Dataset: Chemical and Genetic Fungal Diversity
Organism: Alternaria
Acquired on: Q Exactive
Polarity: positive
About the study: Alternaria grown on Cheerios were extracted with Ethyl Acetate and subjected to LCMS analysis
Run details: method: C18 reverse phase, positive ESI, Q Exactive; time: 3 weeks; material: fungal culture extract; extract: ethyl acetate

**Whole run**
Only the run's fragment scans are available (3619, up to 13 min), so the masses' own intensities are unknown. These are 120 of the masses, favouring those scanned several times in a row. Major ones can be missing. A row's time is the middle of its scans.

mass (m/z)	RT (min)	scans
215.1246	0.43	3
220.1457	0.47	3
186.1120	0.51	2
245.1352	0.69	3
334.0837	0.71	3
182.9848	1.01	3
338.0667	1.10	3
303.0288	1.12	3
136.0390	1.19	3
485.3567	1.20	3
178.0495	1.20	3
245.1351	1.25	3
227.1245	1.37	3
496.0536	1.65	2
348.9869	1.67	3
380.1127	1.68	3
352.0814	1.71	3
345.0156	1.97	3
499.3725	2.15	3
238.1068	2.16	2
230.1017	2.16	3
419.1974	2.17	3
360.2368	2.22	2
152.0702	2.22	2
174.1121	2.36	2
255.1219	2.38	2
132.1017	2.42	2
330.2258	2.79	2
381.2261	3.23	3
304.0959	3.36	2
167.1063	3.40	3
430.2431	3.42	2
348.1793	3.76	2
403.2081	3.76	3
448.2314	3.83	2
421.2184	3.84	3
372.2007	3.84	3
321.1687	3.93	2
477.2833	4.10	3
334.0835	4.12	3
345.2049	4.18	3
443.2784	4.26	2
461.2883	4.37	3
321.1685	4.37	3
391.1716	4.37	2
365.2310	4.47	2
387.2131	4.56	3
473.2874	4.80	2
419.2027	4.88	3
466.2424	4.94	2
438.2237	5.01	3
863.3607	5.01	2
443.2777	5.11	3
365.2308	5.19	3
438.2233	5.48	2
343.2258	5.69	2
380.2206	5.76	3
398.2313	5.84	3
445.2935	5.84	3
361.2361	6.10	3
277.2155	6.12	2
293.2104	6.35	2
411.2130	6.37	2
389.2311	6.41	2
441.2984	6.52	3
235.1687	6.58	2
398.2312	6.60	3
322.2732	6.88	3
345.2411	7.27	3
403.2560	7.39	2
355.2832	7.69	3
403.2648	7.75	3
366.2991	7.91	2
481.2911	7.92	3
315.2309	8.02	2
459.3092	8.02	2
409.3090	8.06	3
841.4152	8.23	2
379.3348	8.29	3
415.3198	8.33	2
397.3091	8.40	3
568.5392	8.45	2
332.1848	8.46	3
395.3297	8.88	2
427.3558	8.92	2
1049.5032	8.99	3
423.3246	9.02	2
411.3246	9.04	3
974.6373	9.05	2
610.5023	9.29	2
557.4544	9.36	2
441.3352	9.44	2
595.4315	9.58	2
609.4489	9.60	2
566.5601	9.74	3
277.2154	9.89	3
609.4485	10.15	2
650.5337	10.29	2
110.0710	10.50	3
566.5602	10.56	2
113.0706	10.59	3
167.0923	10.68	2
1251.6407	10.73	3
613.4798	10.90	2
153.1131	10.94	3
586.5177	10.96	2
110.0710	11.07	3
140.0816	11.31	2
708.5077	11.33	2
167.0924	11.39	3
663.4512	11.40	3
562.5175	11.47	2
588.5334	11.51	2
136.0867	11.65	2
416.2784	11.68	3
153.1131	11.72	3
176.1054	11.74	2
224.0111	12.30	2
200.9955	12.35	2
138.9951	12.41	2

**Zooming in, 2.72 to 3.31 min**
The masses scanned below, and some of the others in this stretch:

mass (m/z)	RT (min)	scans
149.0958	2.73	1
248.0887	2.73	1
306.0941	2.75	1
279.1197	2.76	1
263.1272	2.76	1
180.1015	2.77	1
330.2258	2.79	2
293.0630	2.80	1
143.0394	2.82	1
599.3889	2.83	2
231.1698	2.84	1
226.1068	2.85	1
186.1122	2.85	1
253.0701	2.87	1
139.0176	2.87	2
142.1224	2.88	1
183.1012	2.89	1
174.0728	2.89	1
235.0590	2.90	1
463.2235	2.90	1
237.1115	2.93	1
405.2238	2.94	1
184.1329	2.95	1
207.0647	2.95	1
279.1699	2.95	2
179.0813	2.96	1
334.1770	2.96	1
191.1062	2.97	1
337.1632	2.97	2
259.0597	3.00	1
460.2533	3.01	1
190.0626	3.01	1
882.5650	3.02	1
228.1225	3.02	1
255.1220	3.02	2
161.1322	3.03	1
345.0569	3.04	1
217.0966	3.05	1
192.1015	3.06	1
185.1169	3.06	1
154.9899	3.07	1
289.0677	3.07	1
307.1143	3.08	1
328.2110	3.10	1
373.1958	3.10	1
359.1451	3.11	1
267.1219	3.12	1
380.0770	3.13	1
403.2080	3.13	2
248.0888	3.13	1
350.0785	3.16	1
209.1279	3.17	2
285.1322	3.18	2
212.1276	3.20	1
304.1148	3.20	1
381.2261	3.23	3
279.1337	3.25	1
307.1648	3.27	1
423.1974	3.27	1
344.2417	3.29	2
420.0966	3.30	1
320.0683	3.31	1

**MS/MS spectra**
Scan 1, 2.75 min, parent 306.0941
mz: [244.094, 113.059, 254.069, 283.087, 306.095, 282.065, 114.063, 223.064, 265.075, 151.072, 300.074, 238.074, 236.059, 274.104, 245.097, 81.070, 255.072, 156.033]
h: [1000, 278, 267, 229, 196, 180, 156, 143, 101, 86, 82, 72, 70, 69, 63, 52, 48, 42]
Best ion formula, uncertain: C13H17NNaO6+. Confidence 0.59.
Peak formulas, by exact mass: 306.095 precursor; 244.094 C12H15NNaO3+ (CH2O3 lost); 151.072 C7H12NaO2+; 113.059 C6H9O2+; 81.070 C6H9+

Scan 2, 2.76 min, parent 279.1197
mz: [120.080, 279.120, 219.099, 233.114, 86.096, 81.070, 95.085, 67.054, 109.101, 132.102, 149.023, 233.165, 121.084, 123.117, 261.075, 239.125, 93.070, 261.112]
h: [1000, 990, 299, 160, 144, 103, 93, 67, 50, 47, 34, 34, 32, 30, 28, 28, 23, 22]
Precursor loses CH2O2 to 233.114, C2H4O2 to 219.099. Fragments with one fitting formula: 120.080 C8H10N+, 95.085 C7H11+, 86.096 C5H12N+, 81.070 C6H9+, 67.054 C5H7+. Commonly read as 120.080 (phenylalanine immonium), though other structures fit. No formula scored well. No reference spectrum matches.

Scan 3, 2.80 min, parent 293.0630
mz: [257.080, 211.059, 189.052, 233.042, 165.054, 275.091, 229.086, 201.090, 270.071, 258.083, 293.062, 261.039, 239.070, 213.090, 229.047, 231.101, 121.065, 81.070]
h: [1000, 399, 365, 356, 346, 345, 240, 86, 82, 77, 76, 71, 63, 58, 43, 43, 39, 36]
Best ion formula, uncertain: C12H14NaO7+.

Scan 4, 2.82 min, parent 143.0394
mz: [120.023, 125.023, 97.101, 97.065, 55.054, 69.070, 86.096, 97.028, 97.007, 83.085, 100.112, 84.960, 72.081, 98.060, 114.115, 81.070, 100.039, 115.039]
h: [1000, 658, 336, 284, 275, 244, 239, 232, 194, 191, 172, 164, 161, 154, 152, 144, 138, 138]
Fragments with one fitting formula: 98.060 C5H8NO+, 97.065 C6H9O+, 81.070 C6H9+, 69.070 C5H9+. No formula scored well. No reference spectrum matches.

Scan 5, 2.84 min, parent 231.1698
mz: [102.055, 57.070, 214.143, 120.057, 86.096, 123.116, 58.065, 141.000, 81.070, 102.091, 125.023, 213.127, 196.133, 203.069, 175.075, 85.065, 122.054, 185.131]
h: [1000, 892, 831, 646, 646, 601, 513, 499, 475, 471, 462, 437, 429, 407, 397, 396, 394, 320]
Best ion formula, uncertain: C11H23N2O3+. Confidence 0.81.
Peak formulas, by exact mass: 214.143 C11H20NO3+ (NH3 lost); 196.133 C11H18NO2+ (H2O + NH3 lost); 125.023 C6H5O3+; 123.116 C9H15+; 120.057 C8H8O+•; 102.091 C5H12NO+; 102.055 C4H8NO2+; 86.096 C5H12N+; 85.065 C5H9O+; 81.070 C6H9+; 58.065 C3H8N+; 57.070 C4H9+

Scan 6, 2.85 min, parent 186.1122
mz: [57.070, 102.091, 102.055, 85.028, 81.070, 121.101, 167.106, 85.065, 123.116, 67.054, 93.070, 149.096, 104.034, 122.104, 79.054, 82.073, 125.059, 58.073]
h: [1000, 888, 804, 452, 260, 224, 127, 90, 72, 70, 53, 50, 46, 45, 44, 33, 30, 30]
Ion C9H16NO3+, likely [M+H]+ of C9H15NO3; structure open. Confidence 0.83.
Peak formulas, by exact mass: 104.034 C3H6NO3+ (C6H10 lost); 102.091 C5H12NO+ (C4H4O2 lost); 102.055 C4H8NO2+ (C5H8O lost); 93.070 C7H9+ (C2H7NO3 lost); 85.065 C5H9O+; 85.028 C4H5O2+; 81.070 C6H9+; 79.054 C6H7+; 67.054 C5H7+; 57.070 C4H9+
Possible structures for C9H15NO3 [M+H]+ (probability): CC(=O)CC(=O)NC(=O)CC(C)C (in silico): 0.07; 2-methyl-N-(3-oxobutanoyl)butanamide, CCC(C)C(=O)NC(=O)CC(C)=O: 0.06; N-(3-oxobutanoyl)pentanamide, CCCCC(=O)NC(=O)CC(C)=O: 0.04; other: 0.83

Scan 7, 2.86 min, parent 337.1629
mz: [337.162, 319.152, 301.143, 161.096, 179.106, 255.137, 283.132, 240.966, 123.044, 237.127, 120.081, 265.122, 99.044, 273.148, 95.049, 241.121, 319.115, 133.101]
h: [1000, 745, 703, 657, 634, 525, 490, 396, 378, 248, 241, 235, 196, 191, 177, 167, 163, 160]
Precursor loses H2O to 319.152, 2 H2O to 301.143, 3 H2O to 283.132, CH2O2 + H2O to 273.148. Fragments with one fitting formula: 133.101 C10H13+, 123.044 C7H7O2+, 120.081 C8H10N+, 99.044 C5H7O2+, 95.049 C6H7O+. Commonly read as 120.081 (phenylalanine immonium), though other structures fit. No formula scored well. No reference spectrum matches.

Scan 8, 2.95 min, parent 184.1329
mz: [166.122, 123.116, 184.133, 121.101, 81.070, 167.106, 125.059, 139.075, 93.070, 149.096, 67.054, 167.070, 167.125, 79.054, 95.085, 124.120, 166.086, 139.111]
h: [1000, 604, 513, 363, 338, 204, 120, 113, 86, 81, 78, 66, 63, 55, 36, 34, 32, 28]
Composition C10H18NO2+; not identified further. Confidence 1.00.
Peak formulas, by exact mass: 184.133 precursor; 167.106 C10H15O2+ (NH3 lost); 166.122 C10H16NO+ (H2O lost); 149.096 C10H13O+ (H2O + NH3 lost); 139.075 C8H11O2+ (C2H7N lost); 125.059 C7H9O2+ (C3H9N lost); 123.116 C9H15+ (CH3NO2 lost); 93.070 C7H9+ (C3H9NO2 lost); 81.070 C6H9+; 79.054 C6H7+; 67.054 C5H7+

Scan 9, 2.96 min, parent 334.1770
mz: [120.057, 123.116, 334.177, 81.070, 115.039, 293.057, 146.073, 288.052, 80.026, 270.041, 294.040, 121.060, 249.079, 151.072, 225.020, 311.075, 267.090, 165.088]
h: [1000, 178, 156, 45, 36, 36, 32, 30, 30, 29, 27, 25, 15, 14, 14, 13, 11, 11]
Ion C16H29ClNO4+, likely [M+H]+ of C16H28ClNO4; structure open. Confidence 0.76.
Peak formulas, by exact mass: 334.177 precursor; 123.116 C9H15+; 120.057 C5H11ClN+; 81.070 C6H9+
Possible structures for C16H28ClNO4 [M+H]+ (probability): CC1(C)CC(OC(=O)CCCC(=O)O)CC(C)(C)N1CCCl (in silico): 0.14; other: 0.86

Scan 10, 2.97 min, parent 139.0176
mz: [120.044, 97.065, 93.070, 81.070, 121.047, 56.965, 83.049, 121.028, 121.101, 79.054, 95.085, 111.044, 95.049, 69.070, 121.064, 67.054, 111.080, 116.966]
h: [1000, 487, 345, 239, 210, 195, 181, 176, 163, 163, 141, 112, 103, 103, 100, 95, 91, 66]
No formula scored well. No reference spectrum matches.

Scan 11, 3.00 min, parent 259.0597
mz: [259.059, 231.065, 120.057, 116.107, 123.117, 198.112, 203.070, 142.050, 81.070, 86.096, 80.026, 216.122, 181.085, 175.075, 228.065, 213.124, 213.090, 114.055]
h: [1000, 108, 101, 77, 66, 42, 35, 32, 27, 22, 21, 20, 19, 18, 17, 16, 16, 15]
Precursor loses CO to 231.065. Fragments with one fitting formula: 142.050 C6H8NO3+, 114.055 C5H8NO2+. No formula scored well. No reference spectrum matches.

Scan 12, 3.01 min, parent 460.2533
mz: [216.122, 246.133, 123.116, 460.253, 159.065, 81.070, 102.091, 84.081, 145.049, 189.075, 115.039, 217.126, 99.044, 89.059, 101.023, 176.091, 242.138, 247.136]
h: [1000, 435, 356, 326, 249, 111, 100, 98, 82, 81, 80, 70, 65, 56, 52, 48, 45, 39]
Best ion formula, uncertain: C22H38NO9+. Confidence 0.87.
Peak formulas, by exact mass: 460.253 precursor; 246.133 C11H20NO5+; 242.138 C12H20NO4+; 216.122 C10H18NO4+; 189.075 C8H13O5+; 176.091 C7H14NO4+; 159.065 C7H11O4+; 145.049 C6H9O4+; 123.116 C9H15+; 115.039 C5H7O3+; 102.091 C5H12NO+; 101.023 C4H5O3+; 99.044 C5H7O2+; 89.059 C4H9O2+; 84.081 C5H10N+; 81.070 C6H9+

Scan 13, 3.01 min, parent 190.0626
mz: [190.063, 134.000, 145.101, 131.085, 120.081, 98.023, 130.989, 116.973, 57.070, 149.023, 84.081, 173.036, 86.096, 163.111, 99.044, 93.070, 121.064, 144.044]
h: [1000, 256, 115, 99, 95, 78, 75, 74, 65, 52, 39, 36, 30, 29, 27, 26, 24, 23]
Ion C8H13ClNO2+, likely [M+H]+ of C8H12ClNO2; structure open. A better scan would help confirm this. Confidence 0.78.
Peak formulas, by exact mass: 190.063 precursor; 173.036 C8H10ClO2+ (NH3 lost); 134.000 C4H5ClNO2+ (C4H8 lost); 130.989 C5H4ClO2+ (C3H9N lost); 121.064 C8H9O+; 120.081 C8H10N+; 116.973 C4H2ClO2+ (C4H11N lost); 99.044 C5H7O2+ (C3H6ClN lost); 98.023 C4H4NO2+ (C4H9Cl lost); 93.070 C7H9+ (CH4ClNO2 lost); 86.096 C5H12N+; 84.081 C5H10N+; 57.070 C4H9+

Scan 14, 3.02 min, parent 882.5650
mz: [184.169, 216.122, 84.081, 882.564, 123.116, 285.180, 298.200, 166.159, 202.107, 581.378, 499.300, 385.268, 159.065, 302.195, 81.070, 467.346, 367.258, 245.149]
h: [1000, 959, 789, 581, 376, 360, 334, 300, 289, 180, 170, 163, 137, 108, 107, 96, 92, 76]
Fragments with one fitting formula: 166.159 C11H20N+, 159.065 C7H11O4+, 123.116 C9H15+, 84.081 C5H10N+, 81.070 C6H9+. Commonly read as 84.081 (lysine or pipecolate immonium), though other structures fit. No formula scored well. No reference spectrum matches.

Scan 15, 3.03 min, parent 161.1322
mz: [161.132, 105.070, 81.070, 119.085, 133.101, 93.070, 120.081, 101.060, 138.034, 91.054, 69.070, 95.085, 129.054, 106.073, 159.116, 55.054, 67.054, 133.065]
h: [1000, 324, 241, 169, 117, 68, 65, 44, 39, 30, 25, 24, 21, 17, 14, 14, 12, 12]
The ion at 81.070 would be the monomer if this is a proton-bound dimer. Precursor loses C2H4 to 133.101, C3H6 to 119.085, C4H8 to 105.070, C5H8 to 93.070. Fragments with one fitting formula: 133.101 C10H13+, 119.085 C9H11+, 105.070 C8H9+, 95.085 C7H11+, 93.070 C7H9+, 91.054 C7H7+, 81.070 C6H9+, 69.070 C5H9+. Tentative formulas, best first: C12H17+, score 0.50. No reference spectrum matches.

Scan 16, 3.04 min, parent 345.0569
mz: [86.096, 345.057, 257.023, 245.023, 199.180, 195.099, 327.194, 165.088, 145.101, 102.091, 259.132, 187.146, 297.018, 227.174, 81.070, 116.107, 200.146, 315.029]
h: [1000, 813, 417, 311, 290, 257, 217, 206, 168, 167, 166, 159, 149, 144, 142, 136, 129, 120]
Fragments with one fitting formula: 116.107 C6H14NO+, 102.091 C5H12NO+, 86.096 C5H12N+, 81.070 C6H9+. Commonly read as 86.096 (leucine or isoleucine immonium), though other structures fit. No formula scored well. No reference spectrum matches.

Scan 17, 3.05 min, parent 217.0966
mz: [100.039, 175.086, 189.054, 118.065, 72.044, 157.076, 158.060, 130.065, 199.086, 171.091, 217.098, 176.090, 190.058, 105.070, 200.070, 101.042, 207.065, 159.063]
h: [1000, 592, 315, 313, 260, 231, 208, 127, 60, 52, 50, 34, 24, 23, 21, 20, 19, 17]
Likely N-Acetyl-beta-oxotryptamine, CC(=O)NCC(=O)c1c[nH]c2ccccc12 (C12H12N2O2, [M+H]+). Confidence 0.70. Likely class: Indoles and derivatives.
Peak formulas, by exact mass: 217.098 precursor; 199.086 C12H11N2O+ (H2O lost); 175.086 C10H11N2O+ (C2H2O lost); 171.091 C11H11N2+ (CH2O2 lost); 158.060 C10H8NO+ from *CC(=O)c1c[nH]c2ccccc12; 157.076 C10H9N2+ (C2H4O2 lost); 130.065 C9H8N+ indolylmethyl (quinolinium); 118.065 C8H8N+ from *c1c[nH]c2ccccc12; 100.039 C4H6NO2+ from *C(=O)CNC(C)=O; 72.044 C3H6NO+
Possible structures for C12H12N2O2 [M+H]+ (probability): N-Acetyl-beta-oxotryptamine, CC(=O)NCC(=O)c1c[nH]c2ccccc12: 0.70; N-[(1S)-1-(1H-indol-3-yl)-2-oxoethyl]acetamide, CC(=O)NC(C=O)c1c[nH]c2ccccc12: 0.04; other: 0.26

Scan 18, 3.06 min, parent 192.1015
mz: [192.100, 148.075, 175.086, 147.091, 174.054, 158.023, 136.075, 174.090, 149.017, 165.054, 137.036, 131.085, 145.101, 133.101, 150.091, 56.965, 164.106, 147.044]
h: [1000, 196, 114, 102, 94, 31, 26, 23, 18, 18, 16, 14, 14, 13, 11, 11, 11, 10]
Best ion formula, uncertain: C11H14NO2+. A better scan would help confirm this.

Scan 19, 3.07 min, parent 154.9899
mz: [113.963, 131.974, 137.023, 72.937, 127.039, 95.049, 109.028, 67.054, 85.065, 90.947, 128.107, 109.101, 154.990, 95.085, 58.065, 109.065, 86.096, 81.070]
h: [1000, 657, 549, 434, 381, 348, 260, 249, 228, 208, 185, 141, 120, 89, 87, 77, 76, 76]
Probably not a sample metabolite as such: iron adduct ion, FeC4H7N2O+. Confidence 0.93.

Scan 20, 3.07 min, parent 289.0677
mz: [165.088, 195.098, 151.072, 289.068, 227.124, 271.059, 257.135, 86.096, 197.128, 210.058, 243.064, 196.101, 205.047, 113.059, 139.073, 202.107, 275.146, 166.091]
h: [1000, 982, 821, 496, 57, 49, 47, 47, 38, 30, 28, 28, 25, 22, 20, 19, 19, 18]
Best ion formula, uncertain: C13H14NaO6+. This ion alone may not settle the call.

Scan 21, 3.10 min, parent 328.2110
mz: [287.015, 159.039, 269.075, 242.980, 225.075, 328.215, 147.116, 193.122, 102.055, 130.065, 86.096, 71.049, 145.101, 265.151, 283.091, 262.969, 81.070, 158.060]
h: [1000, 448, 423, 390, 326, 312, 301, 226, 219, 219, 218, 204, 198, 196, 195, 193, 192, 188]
Best ion formula, uncertain: C17H30NO5+. A better scan would help confirm this.

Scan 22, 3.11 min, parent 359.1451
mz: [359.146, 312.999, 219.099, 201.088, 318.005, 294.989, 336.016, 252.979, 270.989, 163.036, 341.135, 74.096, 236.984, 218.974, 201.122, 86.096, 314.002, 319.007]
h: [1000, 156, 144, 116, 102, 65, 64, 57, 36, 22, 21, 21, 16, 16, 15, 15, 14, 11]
Ion C18H24NaO6+, likely [M+Na]+ of C18H24O6; structure open.

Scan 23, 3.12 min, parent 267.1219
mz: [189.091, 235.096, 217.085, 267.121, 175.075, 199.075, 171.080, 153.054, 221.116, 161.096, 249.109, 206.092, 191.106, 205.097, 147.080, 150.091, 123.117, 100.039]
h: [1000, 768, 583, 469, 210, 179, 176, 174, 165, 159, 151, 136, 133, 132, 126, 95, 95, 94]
Ion C14H19O5+, likely [M+H]+ of C14H18O5; structure open. Confidence 0.82.
Peak formulas, by exact mass: 267.121 precursor; 235.096 C13H15O4+ (CH4O lost); 221.116 C13H17O3+ (CH2O2 lost); 217.085 C13H13O3+; 199.075 C13H11O2+; 191.106 C12H15O2+ (C2H4O3 lost); 189.091 C12H13O2+ (C2H6O3 lost); 175.075 C11H11O2+ (C3H8O3 lost); 171.080 C12H11O+; 161.096 C11H13O+; 153.054 C8H9O3+; 147.080 C10H11O+; 123.117 C9H15+

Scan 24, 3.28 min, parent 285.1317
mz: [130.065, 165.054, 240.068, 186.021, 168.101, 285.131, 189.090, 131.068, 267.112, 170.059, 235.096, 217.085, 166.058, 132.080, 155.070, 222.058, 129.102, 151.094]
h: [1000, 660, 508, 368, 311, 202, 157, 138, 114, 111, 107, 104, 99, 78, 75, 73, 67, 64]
Best ion formula, uncertain: C14H21O6+. A better scan would help confirm this. Much of the strong signal is not assigned to this ion.

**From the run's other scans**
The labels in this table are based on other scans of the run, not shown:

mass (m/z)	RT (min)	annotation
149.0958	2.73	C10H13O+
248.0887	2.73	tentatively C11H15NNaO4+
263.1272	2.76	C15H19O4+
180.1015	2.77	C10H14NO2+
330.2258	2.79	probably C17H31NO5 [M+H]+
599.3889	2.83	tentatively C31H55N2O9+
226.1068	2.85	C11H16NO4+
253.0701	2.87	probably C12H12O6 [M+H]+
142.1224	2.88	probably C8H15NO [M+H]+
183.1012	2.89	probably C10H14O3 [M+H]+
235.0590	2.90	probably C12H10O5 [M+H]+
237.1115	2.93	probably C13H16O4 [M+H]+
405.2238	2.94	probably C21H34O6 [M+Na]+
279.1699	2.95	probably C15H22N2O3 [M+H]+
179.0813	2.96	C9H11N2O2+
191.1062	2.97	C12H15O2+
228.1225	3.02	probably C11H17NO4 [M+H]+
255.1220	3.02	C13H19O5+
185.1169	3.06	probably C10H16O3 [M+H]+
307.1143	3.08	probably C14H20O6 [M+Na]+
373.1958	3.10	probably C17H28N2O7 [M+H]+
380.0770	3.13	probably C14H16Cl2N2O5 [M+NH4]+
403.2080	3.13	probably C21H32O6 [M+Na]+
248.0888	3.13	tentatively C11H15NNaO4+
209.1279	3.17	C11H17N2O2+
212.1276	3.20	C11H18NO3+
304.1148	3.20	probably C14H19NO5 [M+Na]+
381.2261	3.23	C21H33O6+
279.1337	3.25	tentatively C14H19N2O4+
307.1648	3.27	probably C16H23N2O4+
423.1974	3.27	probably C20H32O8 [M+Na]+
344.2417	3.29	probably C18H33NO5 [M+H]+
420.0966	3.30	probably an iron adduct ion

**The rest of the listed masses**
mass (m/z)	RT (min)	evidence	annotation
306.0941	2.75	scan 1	tentatively C13H17NNaO6+
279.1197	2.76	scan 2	unknown
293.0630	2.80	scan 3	tentatively C12H14NaO7+
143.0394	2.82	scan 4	unknown
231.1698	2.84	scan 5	tentatively C11H23N2O3+
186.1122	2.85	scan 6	probably C9H15NO3 [M+H]+
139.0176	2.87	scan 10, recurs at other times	unknown (perhaps background, or a peak's tail)
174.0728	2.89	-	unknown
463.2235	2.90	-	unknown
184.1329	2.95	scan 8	C10H18NO2+
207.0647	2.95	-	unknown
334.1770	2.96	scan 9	probably C16H28ClNO4 [M+H]+
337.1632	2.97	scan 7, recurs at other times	unknown (perhaps background, or a peak's tail)
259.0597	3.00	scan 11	unknown
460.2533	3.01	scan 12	tentatively C22H38NO9+
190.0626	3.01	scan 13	probably C8H12ClNO2 [M+H]+
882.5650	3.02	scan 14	unknown
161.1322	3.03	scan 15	unknown
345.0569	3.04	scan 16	unknown
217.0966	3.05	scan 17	likely N-Acetyl-beta-oxotryptamine, C12H12N2O2 [M+H]+
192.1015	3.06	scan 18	tentatively C11H14NO2+
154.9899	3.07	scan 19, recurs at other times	probably an iron adduct ion (perhaps background, or a peak's tail)
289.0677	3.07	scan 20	tentatively C13H14NaO6+
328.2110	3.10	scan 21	tentatively C17H30NO5+
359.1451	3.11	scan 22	probably C18H24O6 [M+Na]+
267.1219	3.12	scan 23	probably C14H18O5 [M+H]+
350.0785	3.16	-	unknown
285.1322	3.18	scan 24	tentatively C14H21O6+ (the spectrum may be mixed)
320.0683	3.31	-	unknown